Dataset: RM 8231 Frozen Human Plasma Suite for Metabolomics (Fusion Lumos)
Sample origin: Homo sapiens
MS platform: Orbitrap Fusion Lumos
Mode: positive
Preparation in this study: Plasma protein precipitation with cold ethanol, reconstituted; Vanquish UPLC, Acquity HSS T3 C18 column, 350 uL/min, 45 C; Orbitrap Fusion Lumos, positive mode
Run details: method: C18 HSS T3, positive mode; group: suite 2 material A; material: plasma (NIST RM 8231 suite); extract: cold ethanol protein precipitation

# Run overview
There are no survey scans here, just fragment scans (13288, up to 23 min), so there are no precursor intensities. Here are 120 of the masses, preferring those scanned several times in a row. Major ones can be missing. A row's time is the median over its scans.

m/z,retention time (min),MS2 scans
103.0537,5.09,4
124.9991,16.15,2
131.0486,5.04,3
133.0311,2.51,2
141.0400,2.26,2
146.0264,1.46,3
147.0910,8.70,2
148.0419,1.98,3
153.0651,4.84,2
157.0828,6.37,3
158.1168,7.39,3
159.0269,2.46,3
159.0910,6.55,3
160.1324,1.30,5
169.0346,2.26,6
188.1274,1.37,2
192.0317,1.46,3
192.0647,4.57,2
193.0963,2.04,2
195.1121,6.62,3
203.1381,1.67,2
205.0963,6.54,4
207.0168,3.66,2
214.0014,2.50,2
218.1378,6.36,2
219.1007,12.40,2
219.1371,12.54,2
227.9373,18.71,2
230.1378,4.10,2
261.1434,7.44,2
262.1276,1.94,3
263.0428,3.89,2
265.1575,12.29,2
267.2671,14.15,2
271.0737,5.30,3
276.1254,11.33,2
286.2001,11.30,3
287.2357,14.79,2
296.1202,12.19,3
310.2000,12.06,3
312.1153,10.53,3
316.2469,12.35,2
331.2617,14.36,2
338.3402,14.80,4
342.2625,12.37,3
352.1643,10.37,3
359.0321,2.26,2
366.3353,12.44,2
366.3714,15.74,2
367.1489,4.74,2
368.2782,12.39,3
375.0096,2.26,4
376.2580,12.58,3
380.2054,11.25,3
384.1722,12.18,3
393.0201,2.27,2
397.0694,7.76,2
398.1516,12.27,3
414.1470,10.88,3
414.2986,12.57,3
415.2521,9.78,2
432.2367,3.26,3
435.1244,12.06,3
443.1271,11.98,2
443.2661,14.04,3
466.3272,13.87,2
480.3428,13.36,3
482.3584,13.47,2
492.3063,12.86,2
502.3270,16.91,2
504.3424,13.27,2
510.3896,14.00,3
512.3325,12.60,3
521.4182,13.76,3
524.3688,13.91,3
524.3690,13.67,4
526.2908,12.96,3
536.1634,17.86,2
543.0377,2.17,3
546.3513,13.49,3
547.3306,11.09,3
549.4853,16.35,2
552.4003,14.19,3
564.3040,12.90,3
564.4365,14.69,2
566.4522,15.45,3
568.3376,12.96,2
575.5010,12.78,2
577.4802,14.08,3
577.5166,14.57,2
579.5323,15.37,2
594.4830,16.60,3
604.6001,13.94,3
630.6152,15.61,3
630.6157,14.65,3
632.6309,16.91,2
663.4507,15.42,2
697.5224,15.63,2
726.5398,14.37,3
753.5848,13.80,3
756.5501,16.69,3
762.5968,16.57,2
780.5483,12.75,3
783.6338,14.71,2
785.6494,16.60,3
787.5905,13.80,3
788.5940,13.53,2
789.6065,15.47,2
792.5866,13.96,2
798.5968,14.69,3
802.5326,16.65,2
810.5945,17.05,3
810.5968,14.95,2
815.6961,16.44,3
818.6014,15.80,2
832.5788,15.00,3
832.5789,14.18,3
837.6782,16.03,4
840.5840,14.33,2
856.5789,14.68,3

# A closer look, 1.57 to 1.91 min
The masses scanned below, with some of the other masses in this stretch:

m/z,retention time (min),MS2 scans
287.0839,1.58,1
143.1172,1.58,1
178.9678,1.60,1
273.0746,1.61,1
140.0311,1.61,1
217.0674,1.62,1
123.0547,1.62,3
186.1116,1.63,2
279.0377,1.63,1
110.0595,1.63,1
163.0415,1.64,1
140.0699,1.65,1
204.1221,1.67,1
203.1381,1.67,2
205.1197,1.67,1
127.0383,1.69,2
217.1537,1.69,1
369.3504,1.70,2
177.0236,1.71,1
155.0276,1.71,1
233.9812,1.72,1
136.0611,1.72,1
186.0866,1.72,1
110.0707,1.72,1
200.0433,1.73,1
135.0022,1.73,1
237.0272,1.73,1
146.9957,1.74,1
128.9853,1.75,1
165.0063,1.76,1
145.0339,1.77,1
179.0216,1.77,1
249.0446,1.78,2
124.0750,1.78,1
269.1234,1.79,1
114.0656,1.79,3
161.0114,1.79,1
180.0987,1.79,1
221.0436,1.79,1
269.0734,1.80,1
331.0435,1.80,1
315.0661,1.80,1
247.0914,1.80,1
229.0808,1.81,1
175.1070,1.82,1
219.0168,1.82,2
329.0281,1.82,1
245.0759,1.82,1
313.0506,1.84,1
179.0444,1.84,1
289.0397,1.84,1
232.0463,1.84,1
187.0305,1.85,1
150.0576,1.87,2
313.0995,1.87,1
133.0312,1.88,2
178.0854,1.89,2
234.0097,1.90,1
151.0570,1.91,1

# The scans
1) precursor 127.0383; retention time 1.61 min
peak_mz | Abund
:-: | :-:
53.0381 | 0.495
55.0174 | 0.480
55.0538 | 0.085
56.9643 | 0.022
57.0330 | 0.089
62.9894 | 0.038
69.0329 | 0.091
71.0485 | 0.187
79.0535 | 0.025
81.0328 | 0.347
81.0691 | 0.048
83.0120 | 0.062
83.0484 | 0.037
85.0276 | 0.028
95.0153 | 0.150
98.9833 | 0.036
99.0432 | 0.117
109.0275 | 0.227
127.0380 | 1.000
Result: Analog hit: Monomethyl glutaric acid | COC(=O)CCCC(=O)O | [M+H-H2O]+ | delta -2.0157 | -H2. Ion formula C6H7O3+. Treat the relationship as a lead only.
Fragment ions:
- m/z 127.0380 precursor
- m/z 109.0275 C6H5O2+ (loss of H2O)
- m/z 99.0432 C5H7O2+ (loss of CO)
- m/z 85.0276 C4H5O2+ (loss of C2H2O)
- m/z 83.0484 C5H7O+ (loss of CO2)
- m/z 83.0120 C4H3O2+ (loss of C2H4O)
- m/z 81.0328 C5H5O+ (loss of CH2O2)
- m/z 71.0485 C4H7O+ (loss of C2O2)
- m/z 69.0329 C4H5O+ (loss of C2H2O2)
- m/z 57.0330 C3H5O+ (loss of C3H2O2)
- m/z 55.0538 C4H7+ (loss of C2O3)
- m/z 55.0174 C3H3O+ (loss of C3H4O2)
- m/z 53.0381 C4H5+ (loss of C2H2O3)

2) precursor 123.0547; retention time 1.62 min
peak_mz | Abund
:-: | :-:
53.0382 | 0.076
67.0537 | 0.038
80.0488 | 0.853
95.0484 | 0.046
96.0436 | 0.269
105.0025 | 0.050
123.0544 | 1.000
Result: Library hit: Nicotinamide; C6H6N2O; [M+H]+; NC(=O)c1cccnc1.
Fragment ions:
- m/z 123.0544 precursor
- m/z 96.0436 C5H6NO+ (loss of HCN)
- m/z 80.0488 C5H6N+ (loss of HNCO)
- m/z 53.0382 C4H5+ (loss of C2H2N2O)

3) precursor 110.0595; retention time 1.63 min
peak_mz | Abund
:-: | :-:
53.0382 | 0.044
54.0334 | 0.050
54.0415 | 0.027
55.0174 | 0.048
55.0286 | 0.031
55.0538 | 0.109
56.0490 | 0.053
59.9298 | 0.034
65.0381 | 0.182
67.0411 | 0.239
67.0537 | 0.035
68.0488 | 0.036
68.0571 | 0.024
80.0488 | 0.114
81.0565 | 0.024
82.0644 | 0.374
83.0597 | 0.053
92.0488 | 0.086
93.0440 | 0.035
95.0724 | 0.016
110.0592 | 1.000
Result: The ion is C6H8NO+. Possibly formed in the source. (p = 1.00).
Fragment ions:
- m/z 110.0592 precursor
- m/z 92.0488 C6H6N+ (loss of H2O)
- m/z 82.0644 C5H8N+ (loss of CO)
- m/z 80.0488 C5H6N+ (loss of CH2O)
- m/z 68.0488 C4H6N+ (loss of C2H2O)
- m/z 67.0537 C5H7+ (loss of HNCO)
- m/z 65.0381 C5H5+ (loss of CH3NO)
- m/z 56.0490 C3H6N+ (loss of C3H2O)
- m/z 55.0538 C4H7+ (loss of C2HNO)
- m/z 55.0174 C3H3O+ (loss of C3H5N)
- m/z 54.0334 C3H4N+ (loss of C3H4O)
- m/z 53.0382 C4H5+ (loss of C2H3NO)

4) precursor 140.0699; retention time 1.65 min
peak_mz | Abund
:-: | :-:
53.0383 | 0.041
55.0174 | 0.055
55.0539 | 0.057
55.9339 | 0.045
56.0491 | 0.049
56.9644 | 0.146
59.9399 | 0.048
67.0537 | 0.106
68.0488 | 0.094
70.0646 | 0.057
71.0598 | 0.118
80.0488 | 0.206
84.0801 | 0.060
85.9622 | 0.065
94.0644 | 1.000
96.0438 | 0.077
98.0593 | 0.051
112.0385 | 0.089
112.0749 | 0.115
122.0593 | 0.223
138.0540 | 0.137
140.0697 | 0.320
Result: The ion is C7H10NO2+. (p = 1.00).
Fragment ions:
- m/z 140.0697 precursor
- m/z 122.0593 C7H8NO+ (loss of H2O)
- m/z 112.0749 C6H10NO+ (loss of CO)
- m/z 112.0385 C5H6NO2+ (loss of C2H4)
- m/z 98.0593 C5H8NO+ (loss of C2H2O)
- m/z 96.0438 C5H6NO+ (loss of C2H4O)
- m/z 94.0644 C6H8N+ (loss of CH2O2)
- m/z 84.0801 C5H10N+ (loss of C2O2)
- m/z 80.0488 C5H6N+ (loss of C2H4O2)
- m/z 70.0646 C4H8N+ (loss of C3H2O2)
- m/z 68.0488 C4H6N+ (loss of C3H4O2)
- m/z 67.0537 C5H7+ (loss of C2H3NO2)
- m/z 56.0491 C3H6N+ (loss of C4H4O2)
- m/z 55.0539 C4H7+ (loss of C3H3NO2)
- m/z 55.0174 C3H3O+ (loss of C4H7NO)
- m/z 53.0383 C4H5+ (loss of C3H5NO2)
Structure candidates, most likely first:
- deferiprone, Cc1c(O)c(=O)ccn1C as [M+H]+: 7%
- 5-(hydroxymethyl)-1-methylpyrrole-2-carbaldehyde, Cn1c(C=O)ccc1CO as [M+H]+: 6%
- 1,4-dimethylpyridin-1-ium-2,3-diol, Cc1cc[n+](C)c(O)c1O as [M+H]+: 3%
- none of these: 84%

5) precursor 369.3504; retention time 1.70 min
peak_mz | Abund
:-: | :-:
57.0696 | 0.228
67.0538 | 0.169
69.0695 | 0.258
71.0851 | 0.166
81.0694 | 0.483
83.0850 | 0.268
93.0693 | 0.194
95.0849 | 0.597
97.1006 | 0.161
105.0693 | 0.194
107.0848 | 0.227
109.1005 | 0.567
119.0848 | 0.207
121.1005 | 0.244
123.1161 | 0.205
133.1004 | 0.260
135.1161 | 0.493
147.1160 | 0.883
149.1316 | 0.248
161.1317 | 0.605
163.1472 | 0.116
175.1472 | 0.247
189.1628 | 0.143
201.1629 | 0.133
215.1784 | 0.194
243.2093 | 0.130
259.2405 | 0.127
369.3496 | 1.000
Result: The ion is C27H45+. (p = 1.00). Likely class: Steroids and steroid derivatives.
Fragment ions:
- m/z 369.3496 precursor
- m/z 259.2405 C19H31+
- m/z 243.2093 C18H27+
- m/z 215.1784 C16H23+
- m/z 201.1629 C15H21+
- m/z 189.1628 C14H21+
- m/z 175.1472 C13H19+
- m/z 163.1472 C12H19+
- m/z 161.1317 C12H17+
- m/z 149.1316 C11H17+
- m/z 147.1160 C11H15+
- m/z 135.1161 C10H15+
- m/z 133.1004 C10H13+
- m/z 123.1161 C9H15+
- m/z 121.1005 C9H13+
- m/z 119.0848 C9H11+
- m/z 109.1005 C8H13+
- m/z 107.0848 C8H11+
- m/z 105.0693 C8H9+
- m/z 97.1006 C7H13+
- m/z 95.0849 C7H11+
- m/z 93.0693 C7H9+
- m/z 83.0850 C6H11+
- m/z 81.0694 C6H9+
- m/z 71.0851 C5H11+
- m/z 69.0695 C5H9+
- m/z 67.0538 C5H7+
- m/z 57.0696 C4H9+

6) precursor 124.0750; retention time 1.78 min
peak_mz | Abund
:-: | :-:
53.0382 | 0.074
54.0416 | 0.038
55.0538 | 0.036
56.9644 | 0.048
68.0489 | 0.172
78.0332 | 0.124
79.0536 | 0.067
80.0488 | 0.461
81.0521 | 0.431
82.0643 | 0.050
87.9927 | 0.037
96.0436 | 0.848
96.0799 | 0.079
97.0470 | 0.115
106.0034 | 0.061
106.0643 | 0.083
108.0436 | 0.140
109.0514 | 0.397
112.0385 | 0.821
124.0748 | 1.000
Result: Ion C7H10NO+, likely [M+H]+ of C7H9NO; structure open. (p = 0.71).
Fragment ions:
- m/z 124.0748 precursor
- m/z 109.0514 C6H7NO+•
- m/z 108.0436 C6H6NO+ (loss of CH4)
- m/z 106.0643 C7H8N+ (loss of H2O)
- m/z 96.0799 C6H10N+ (loss of CO)
- m/z 96.0436 C5H6NO+ (loss of C2H4)
- m/z 82.0643 C5H8N+ (loss of C2H2O)
- m/z 80.0488 C5H6N+ (loss of C2H4O)
- m/z 79.0536 C6H7+ (loss of CH3NO)
- m/z 78.0332 C5H4N+ (loss of C2H6O)
- m/z 68.0489 C4H6N+ (loss of C3H4O)
- m/z 55.0538 C4H7+ (loss of C3H3NO)
- m/z 53.0382 C4H5+ (loss of C3H5NO)

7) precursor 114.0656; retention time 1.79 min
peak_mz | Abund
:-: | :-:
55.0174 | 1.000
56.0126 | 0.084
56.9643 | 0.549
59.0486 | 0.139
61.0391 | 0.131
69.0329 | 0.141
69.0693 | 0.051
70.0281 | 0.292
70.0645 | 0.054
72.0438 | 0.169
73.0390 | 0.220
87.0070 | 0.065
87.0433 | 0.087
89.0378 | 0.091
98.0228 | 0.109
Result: Ion C4H8N3O+, likely [M+H]+ of C4H7N3O; structure open. (p = 0.90).
Fragment ions:
- m/z 73.0390 C2H5N2O+ (loss of C2H3N)
- m/z 72.0438 C3H6NO+ (loss of CH2N2)
- m/z 70.0281 C3H4NO+ (loss of CH4N2)
- m/z 59.0486 C3H7O+ (loss of CHN3)
- m/z 56.0126 C2H2NO+ (loss of C2H6N2)
- m/z 55.0174 C3H3O+ (loss of CH5N3)

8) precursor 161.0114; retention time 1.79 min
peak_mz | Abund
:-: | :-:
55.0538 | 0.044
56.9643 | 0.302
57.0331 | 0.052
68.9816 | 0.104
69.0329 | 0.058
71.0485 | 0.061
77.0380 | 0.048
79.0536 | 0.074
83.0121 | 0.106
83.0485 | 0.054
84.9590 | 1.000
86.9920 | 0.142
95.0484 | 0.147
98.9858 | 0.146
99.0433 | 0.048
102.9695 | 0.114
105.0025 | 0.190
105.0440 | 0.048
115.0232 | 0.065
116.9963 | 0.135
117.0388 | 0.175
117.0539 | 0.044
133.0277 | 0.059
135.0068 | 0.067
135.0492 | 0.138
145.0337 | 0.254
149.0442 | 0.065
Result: Reads as metal adduct ion. (p = 0.50)

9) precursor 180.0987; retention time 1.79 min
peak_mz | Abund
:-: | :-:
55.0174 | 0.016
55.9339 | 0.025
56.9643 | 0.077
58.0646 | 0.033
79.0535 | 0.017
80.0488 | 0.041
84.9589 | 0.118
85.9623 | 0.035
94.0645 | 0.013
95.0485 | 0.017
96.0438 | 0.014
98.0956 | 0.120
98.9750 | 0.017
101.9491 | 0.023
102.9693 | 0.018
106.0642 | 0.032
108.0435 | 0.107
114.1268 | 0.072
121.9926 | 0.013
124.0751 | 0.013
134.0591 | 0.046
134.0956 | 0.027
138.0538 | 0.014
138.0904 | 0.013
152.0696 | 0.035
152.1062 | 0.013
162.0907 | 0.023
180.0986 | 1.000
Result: Ion formula probably C8H15NNaO2+. This ion alone may not settle the call.

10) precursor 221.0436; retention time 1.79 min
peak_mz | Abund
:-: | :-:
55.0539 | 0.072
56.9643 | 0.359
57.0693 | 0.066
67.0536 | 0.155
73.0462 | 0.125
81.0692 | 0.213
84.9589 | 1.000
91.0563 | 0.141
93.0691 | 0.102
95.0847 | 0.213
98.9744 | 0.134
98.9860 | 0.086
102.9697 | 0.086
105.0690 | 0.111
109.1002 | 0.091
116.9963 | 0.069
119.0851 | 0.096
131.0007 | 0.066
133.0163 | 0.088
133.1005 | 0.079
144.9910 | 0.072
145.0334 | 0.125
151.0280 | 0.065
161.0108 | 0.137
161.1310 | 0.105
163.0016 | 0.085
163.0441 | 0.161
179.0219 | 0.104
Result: Low-mass fragments fit 67.0536 C5H7+, 55.0539 C4H7+. No confident formula. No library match.

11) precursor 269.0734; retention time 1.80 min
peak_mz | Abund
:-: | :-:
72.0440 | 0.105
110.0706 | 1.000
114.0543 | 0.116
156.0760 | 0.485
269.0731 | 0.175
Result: The ion is C9H14N2NaO6+. This ion alone may not settle the call.

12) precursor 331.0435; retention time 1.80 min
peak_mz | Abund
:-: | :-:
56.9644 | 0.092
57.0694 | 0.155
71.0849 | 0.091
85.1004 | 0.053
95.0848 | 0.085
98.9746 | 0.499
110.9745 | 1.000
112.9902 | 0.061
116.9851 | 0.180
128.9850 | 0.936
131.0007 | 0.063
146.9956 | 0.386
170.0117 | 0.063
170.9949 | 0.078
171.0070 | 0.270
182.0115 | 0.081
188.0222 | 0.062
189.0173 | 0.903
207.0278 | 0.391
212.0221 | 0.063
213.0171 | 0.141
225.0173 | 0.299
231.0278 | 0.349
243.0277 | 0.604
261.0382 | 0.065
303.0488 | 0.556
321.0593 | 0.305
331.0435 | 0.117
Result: Precursor loses CO to 303.0488. Low-mass fragments fit 95.0848 C7H11+, 85.1004 C6H13+, 71.0849 C5H11+, 57.0694 C4H9+. No confident formula. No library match.

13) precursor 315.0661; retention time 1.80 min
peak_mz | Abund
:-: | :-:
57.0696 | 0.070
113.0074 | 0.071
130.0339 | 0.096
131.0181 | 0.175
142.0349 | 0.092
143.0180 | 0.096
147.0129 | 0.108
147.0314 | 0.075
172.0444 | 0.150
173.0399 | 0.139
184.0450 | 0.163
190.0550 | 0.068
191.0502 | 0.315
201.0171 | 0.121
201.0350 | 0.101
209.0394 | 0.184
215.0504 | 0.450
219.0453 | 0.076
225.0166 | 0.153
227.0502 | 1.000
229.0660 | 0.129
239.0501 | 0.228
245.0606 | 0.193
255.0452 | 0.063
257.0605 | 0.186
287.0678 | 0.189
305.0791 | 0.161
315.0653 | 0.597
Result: Precursor loses C3H2O3 to 229.0660. Low-mass fragments fit 57.0696 C4H9+. No confident formula. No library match.

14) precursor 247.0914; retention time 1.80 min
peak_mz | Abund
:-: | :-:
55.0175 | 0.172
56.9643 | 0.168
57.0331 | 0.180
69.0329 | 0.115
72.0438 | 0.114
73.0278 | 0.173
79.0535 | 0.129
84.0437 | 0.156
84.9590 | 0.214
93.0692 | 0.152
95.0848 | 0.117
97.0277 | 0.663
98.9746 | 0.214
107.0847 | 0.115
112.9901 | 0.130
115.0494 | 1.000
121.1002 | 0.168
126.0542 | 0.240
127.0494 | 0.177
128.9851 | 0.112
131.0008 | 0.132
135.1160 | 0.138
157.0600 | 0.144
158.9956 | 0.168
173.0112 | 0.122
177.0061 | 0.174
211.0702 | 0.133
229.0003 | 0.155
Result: [M+H]+ of C9H14N2O6, probably 5,6-Dihydrouridine, O=C1CCN(C2OC(CO)C(O)C2O)C(=O)N1. (p = 0.76).
Fragment ions:
- m/z 211.0702 C9H11N2O4+ (loss of 2 H2O)
- m/z 157.0600 C6H9N2O3+ (loss of C3H6O3)
- m/z 127.0494 C5H7N2O2+
- m/z 126.0542 C6H8NO2+
- m/z 115.0494 C4H7N2O2+
- m/z 107.0847 C8H11+
- m/z 97.0277 C5H5O2+
- m/z 95.0848 C7H11+
- m/z 93.0692 C7H9+
- m/z 84.0437 C4H6NO+
- m/z 79.0535 C6H7+
- m/z 73.0278 C3H5O2+
- m/z 72.0438 C3H6NO+
- m/z 69.0329 C4H5O+
- m/z 57.0331 C3H5O+
- m/z 55.0175 C3H3O+
Structure candidates for C9H14N2O6 [M+H]+, most likely first:
- 5,6-Dihydrouridine, O=C1CCN(C2OC(CO)C(O)C2O)C(=O)N1: 76%
- none of these: 24%

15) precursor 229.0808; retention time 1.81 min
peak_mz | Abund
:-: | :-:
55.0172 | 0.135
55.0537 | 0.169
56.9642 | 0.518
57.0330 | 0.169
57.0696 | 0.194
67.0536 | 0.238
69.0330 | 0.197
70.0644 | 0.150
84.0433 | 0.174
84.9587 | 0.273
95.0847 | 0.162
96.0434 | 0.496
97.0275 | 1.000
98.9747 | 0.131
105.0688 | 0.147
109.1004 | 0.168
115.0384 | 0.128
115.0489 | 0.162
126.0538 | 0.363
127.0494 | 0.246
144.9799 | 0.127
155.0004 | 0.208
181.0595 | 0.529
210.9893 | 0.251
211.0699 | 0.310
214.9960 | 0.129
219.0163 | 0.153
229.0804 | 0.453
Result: Comes out with scan 14, and the two masses fit one molecule, C9H14N2O6, as [M+H]+ there and [M+H-H2O]+ here. Likely 5,6-Dihydrouridine, O=C1CCN(C2OC(CO)C(O)C2O)C(=O)N1 or a close isomer (C9H14N2O6, [M+H-H2O]+). (p = 0.75).
Fragment ions:
- m/z 229.0804 precursor
- m/z 211.0699 C9H11N2O4+ (loss of H2O)
- m/z 181.0595 C8H9N2O3+ (loss of CH4O2)
- m/z 127.0494 C5H7N2O2+
- m/z 126.0538 C6H8NO2+
- m/z 115.0489 C4H7N2O2+
- m/z 115.0384 C5H7O3+
- m/z 109.1004 C8H13+
- m/z 105.0688 C8H9+
- m/z 97.0275 C5H5O2+
- m/z 96.0434 C5H6NO+
- m/z 95.0847 C7H11+
- m/z 84.0433 C4H6NO+
- m/z 70.0644 C4H8N+
- m/z 69.0330 C4H5O+
- m/z 67.0536 C5H7+
- m/z 57.0696 C4H9+
- m/z 57.0330 C3H5O+
- m/z 55.0537 C4H7+
- m/z 55.0172 C3H3O+
Structure candidates, most likely first:
- 5,6-Dihydrouridine, O=C1CCN(C2OC(CO)C(O)C2O)C(=O)N1 as [M+H-H2O]+: 45%
- O=C1CCN2C(=N1)OC1C(O)C(CO)OC12 as [M+H]+: 10%
- none of these: 45%

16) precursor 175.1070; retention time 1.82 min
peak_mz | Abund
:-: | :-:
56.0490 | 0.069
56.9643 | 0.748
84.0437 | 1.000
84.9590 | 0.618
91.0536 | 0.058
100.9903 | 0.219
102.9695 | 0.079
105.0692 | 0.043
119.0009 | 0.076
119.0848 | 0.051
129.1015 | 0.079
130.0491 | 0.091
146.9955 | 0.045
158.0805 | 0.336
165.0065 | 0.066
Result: [M+H]+ of C7H14N2O3, probably Theanine, CCNC(=O)CCC(N)C(=O)O. Much of the strong signal is not assigned to this ion.

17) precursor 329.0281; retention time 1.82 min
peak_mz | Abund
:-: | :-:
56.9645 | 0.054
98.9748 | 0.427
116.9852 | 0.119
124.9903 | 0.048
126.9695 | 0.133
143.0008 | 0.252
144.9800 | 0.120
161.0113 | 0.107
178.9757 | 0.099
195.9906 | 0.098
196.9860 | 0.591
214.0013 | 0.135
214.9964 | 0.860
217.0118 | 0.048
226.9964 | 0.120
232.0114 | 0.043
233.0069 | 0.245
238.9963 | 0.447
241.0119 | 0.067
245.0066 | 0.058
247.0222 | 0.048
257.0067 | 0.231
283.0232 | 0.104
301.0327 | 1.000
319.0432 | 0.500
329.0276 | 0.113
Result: Reads as metal adduct ion. (p = 0.74)

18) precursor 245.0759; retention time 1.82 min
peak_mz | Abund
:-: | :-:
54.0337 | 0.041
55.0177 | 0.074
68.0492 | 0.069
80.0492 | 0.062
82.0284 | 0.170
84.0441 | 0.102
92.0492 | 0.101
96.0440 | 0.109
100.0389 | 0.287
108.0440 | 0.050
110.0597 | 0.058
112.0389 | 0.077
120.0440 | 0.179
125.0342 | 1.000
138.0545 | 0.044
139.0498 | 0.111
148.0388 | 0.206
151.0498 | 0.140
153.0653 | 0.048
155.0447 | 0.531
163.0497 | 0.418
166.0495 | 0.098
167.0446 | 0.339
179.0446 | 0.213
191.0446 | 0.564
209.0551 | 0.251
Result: [M+H]+, C9H12N2O6, c1[nH]c(=O)[nH]c(=O)c1C1OC(CO)C(O)C1O, Pseudouridine [level 2].
Fragment ions:
- m/z 191.0446 C9H7N2O3+ (loss of 3 H2O)
- m/z 179.0446 C8H7N2O3+
- m/z 167.0446 C7H7N2O3+ (loss of C2H6O3)
- m/z 166.0495 C8H8NO3+ (loss of CH5NO3)
- m/z 163.0497 C8H7N2O2+
- m/z 155.0447 C6H7N2O3+ (loss of C3H6O3)
- m/z 151.0498 C7H7N2O2+ (loss of C2H6O4)
- m/z 148.0388 C8H6NO2+
- m/z 139.0498 C6H7N2O2+
- m/z 138.0545 C7H8NO2+
- m/z 125.0342 C5H5N2O2+
- m/z 120.0440 C7H6NO+
- m/z 112.0389 C5H6NO2+
- m/z 110.0597 C6H8NO+
- m/z 108.0440 C6H6NO+
- m/z 96.0440 C5H6NO+
- m/z 92.0492 C6H6N+
- m/z 84.0441 C4H6NO+
- m/z 82.0284 C4H4NO+
- m/z 80.0492 C5H6N+
- m/z 68.0492 C4H6N+
- m/z 55.0177 C3H3O+
- m/z 54.0337 C3H4N+

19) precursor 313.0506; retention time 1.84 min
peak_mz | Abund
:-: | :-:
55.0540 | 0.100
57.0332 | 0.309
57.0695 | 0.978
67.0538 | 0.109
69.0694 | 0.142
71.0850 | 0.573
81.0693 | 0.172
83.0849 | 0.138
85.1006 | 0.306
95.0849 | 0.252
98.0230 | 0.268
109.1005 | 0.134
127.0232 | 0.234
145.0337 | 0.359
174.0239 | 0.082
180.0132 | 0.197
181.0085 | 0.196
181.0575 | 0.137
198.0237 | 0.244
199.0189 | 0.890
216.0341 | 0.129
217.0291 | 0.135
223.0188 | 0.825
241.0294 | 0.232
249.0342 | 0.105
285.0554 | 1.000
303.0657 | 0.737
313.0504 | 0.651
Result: Precursor loses CO to 285.0554, CH2O2 + H2O to 249.0342, C5H8O4 to 181.0085. Ranked ion formulas (unconfirmed): C9H17N2O6S2+, score 0.60; C14H11F2O6+, score 0.40. Top candidate: [M+H]+ of C9H16N2O6S2. Assuming C9H17N2O6S2+: fragment formulas: 285.0554 C8H17N2O5S2+, 249.0342 C8H13N2O3S2+, 241.0294 C6H13N2O4S2+, 223.0188 C6H11N2O3S2+, 217.0291 C4H13N2O4S2+, 216.0341 C5H14NO4S2+, 199.0189 C4H11N2O3S2+, 198.0237 C5H12NO3S2+, 181.0085 C4H9N2O2S2+, 180.0132 C5H10NO2S2+, 109.1005 C8H13+, 98.0230 C4H4NO2+, 95.0849 C7H11+, 85.1006 C6H13+, 83.0849 C6H11+, 81.0693 C6H9+, 71.0850 C5H11+, 69.0694 C5H9+, 67.0538 C5H7+, 57.0695 C4H9+, 57.0332 C3H5O+, 55.0540 C4H7+. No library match.

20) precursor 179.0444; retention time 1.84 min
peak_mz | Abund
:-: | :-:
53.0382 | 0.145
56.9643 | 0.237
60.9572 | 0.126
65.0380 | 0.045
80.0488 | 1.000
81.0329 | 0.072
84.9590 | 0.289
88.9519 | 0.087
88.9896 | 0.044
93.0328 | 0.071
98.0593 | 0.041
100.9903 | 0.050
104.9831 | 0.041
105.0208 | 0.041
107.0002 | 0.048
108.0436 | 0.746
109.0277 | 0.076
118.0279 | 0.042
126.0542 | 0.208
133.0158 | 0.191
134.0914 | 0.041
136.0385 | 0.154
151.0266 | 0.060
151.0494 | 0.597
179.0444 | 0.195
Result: Ion formula probably C8H7N2O3+. (p = 0.78).
Fragment ions:
- m/z 179.0444 precursor
- m/z 151.0494 C7H7N2O2+ (loss of CO)
- m/z 136.0385 C7H6NO2+ (loss of HNCO)
- m/z 118.0279 C7H4NO+ (loss of CH3NO2)
- m/z 109.0277 C6H5O2+ (loss of C2H2N2O)
- m/z 108.0436 C6H6NO+ (loss of C2HNO2)
- m/z 93.0328 C6H5O+ (loss of C2H2N2O2)
- m/z 81.0329 C5H5O+ (loss of C3H2N2O2)
- m/z 80.0488 C5H6N+ (loss of C3HNO3)
- m/z 65.0380 C5H5+
- m/z 53.0382 C4H5+
Structure candidates for C8H8N2O4 [M+H-H2O]+, most likely first:
- 4-(2,4-dioxo-1H-pyrimidin-5-yl)but-3-enoic acid, O=C(O)CC=Cc1c[nH]c(=O)[nH]c1=O: 10%
- none of these: 90%

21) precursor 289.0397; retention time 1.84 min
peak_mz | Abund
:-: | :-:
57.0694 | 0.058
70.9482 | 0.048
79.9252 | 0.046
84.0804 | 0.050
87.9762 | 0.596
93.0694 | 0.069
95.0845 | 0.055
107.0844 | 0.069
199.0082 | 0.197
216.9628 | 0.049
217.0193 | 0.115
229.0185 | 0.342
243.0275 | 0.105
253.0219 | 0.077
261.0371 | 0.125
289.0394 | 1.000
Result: Elutes with scan 18, and the two masses fit one molecule, C9H12N2O6, as [M+H]+ there and [M+2Na-H]+ here. Without that clue: Precursor loses C2H4O2 to 229.0185. Low-mass fragments fit 84.0804 C5H10N+, 57.0694 C4H9+. No confident formula. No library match.

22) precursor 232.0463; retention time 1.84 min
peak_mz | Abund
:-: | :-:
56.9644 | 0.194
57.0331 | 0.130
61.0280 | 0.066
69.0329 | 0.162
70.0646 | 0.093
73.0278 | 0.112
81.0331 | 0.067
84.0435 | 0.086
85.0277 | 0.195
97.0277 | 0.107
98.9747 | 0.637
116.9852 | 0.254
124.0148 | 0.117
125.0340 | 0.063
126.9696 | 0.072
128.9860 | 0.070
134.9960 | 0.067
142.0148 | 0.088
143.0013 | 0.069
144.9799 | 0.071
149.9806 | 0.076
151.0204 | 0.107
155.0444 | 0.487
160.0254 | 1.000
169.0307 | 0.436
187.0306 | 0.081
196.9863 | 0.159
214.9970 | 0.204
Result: Low-mass fragments fit 155.0444 C6H7N2O3+, 125.0340 C5H5N2O2+, 97.0277 C5H5O2+, 85.0277 C4H5O2+, 84.0435 C4H6NO+, 81.0331 C5H5O+, 73.0278 C3H5O2+, 70.0646 C4H8N+, 69.0329 C4H5O+, 61.0280 C2H5O2+, 57.0331 C3H5O+. No confident formula. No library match.

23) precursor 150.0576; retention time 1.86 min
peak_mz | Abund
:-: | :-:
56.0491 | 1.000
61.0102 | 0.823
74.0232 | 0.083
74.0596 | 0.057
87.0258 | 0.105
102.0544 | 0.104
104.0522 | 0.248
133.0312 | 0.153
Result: [M+H]+, C5H11NO2S, C(CC(N)C(=O)O)SC, Methionine [level 2].
Fragment ions:
- m/z 133.0312 C5H9O2S+ (loss of NH3)
- m/z 104.0522 C4H10NS+ (loss of CH2O2)
- m/z 102.0544 C4H8NO2+ (loss of CH4S)
- m/z 87.0258 C4H7S+ (loss of CH5NO2)
- m/z 74.0596 C3H8NO+ (loss of C2H4OS)
- m/z 74.0232 C2H4NO2+ (loss of C3H8S)
- m/z 61.0102 C2H5S+ (loss of C3H7NO2)
- m/z 56.0491 C3H6N+ (loss of C2H6O2S)

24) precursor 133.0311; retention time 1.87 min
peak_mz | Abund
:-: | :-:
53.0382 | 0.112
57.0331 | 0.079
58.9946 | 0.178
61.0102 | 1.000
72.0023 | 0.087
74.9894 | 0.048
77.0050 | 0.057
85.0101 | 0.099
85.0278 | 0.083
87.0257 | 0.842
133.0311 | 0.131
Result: Elutes with scan 23, and together they fit one molecule, C5H11NO2S, as [M+H]+ there and [M+H-NH3]+ here. That would make the ion C5H9O2S+.
Fragment ions:
- m/z 133.0311 precursor
- m/z 87.0257 C4H7S+ (loss of CH2O2)
- m/z 85.0278 C4H5O2+ (loss of CH4S)
- m/z 85.0101 C4H5S+ (loss of CH4O2)
- m/z 77.0050 C2H5OS+ (loss of C3H4O)
- m/z 74.9894 C2H3OS+ (loss of C3H6O)
- m/z 61.0102 C2H5S+ (loss of C3H4O2)
- m/z 58.9946 C2H3S+ (loss of C3H6O2)
- m/z 57.0331 C3H5O+ (loss of C2H4OS)
- m/z 53.0382 C4H5+ (loss of CH4O2S)

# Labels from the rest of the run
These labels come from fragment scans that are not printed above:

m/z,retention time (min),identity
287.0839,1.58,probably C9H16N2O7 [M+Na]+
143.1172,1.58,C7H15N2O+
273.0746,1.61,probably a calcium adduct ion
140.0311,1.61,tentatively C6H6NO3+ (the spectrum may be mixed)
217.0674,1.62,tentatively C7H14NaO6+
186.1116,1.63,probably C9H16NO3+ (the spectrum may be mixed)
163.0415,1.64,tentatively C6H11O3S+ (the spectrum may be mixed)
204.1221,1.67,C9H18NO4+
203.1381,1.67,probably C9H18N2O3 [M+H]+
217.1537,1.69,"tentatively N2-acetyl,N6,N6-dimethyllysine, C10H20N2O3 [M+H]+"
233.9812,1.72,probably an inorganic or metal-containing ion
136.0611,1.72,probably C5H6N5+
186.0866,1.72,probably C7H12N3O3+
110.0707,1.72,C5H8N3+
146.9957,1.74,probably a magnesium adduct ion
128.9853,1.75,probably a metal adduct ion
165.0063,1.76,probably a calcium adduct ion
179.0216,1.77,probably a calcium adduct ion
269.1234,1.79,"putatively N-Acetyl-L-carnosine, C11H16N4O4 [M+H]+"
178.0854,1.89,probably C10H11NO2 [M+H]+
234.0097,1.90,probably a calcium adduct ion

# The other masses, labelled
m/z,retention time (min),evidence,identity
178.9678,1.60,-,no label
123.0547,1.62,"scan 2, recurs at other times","putatively Nicotinamide, C6H6N2O [M+H]+ (perhaps background, or a peak's tail)"
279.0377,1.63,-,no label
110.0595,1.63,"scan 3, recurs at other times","C6H8NO+ (perhaps background, or a peak's tail)"
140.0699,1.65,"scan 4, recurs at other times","C7H10NO2+ (perhaps background, or a peak's tail)"
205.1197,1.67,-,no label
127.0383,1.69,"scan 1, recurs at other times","C6H7O3+ (perhaps background, or a peak's tail)"
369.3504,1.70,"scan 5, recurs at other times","C27H45+ (perhaps background, or a peak's tail)"
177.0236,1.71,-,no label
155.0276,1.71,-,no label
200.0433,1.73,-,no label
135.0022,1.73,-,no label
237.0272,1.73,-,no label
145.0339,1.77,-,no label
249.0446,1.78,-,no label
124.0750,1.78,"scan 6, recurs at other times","probably C7H9NO [M+H]+ (perhaps background, or a peak's tail)"
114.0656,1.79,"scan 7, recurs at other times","probably C4H7N3O [M+H]+ (perhaps background, or a peak's tail)"
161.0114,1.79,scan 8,probably a metal adduct ion
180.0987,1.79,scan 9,tentatively C8H15NNaO2+
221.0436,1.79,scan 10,no label
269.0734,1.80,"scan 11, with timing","probably [M+Na]+ of the molecule that gives 247.0914 (likely 5,6-Dihydrouridine)"
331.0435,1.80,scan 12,no label
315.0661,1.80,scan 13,no label
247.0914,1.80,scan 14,"likely 5,6-Dihydrouridine, C9H14N2O6 [M+H]+"
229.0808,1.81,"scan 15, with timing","probably [M+H-H2O]+ of the molecule that gives 247.0914 (likely 5,6-Dihydrouridine)"
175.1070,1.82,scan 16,"likely Theanine, C7H14N2O3 [M+H]+ (the spectrum may be mixed)"
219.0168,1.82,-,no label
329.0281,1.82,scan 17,probably a metal adduct ion
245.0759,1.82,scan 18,"putatively Pseudouridine, C9H12N2O6 [M+H]+"
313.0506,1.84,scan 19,no label
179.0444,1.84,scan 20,tentatively C8H7N2O3+
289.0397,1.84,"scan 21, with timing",probably [M+2Na-H]+ of the molecule that gives 245.0759 (putatively Pseudouridine)
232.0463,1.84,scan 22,no label
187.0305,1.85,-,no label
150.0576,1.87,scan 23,"putatively Methionine, C5H11NO2S [M+H]+"
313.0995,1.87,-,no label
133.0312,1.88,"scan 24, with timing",probably [M+H-NH3]+ of the molecule that gives 150.0576 (putatively Methionine)
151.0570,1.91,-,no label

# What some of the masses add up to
- At 1.80 min, 3 masses probably come from one molecule, likely 5,6-Dihydrouridine (C9H14N2O6): 247.0914 [M+H]+, 269.0734 [M+Na]+ and 229.0808 [M+H-H2O]+.
- At 1.82 min, 2 masses probably come from one molecule, putatively Pseudouridine (C9H12N2O6): 245.0759 [M+H]+ and 289.0397 [M+2Na-H]+.
- At 1.87 min, 2 masses probably come from one molecule, putatively Methionine (C5H11NO2S): 150.0576 [M+H]+ and 133.0312 [M+H-NH3]+.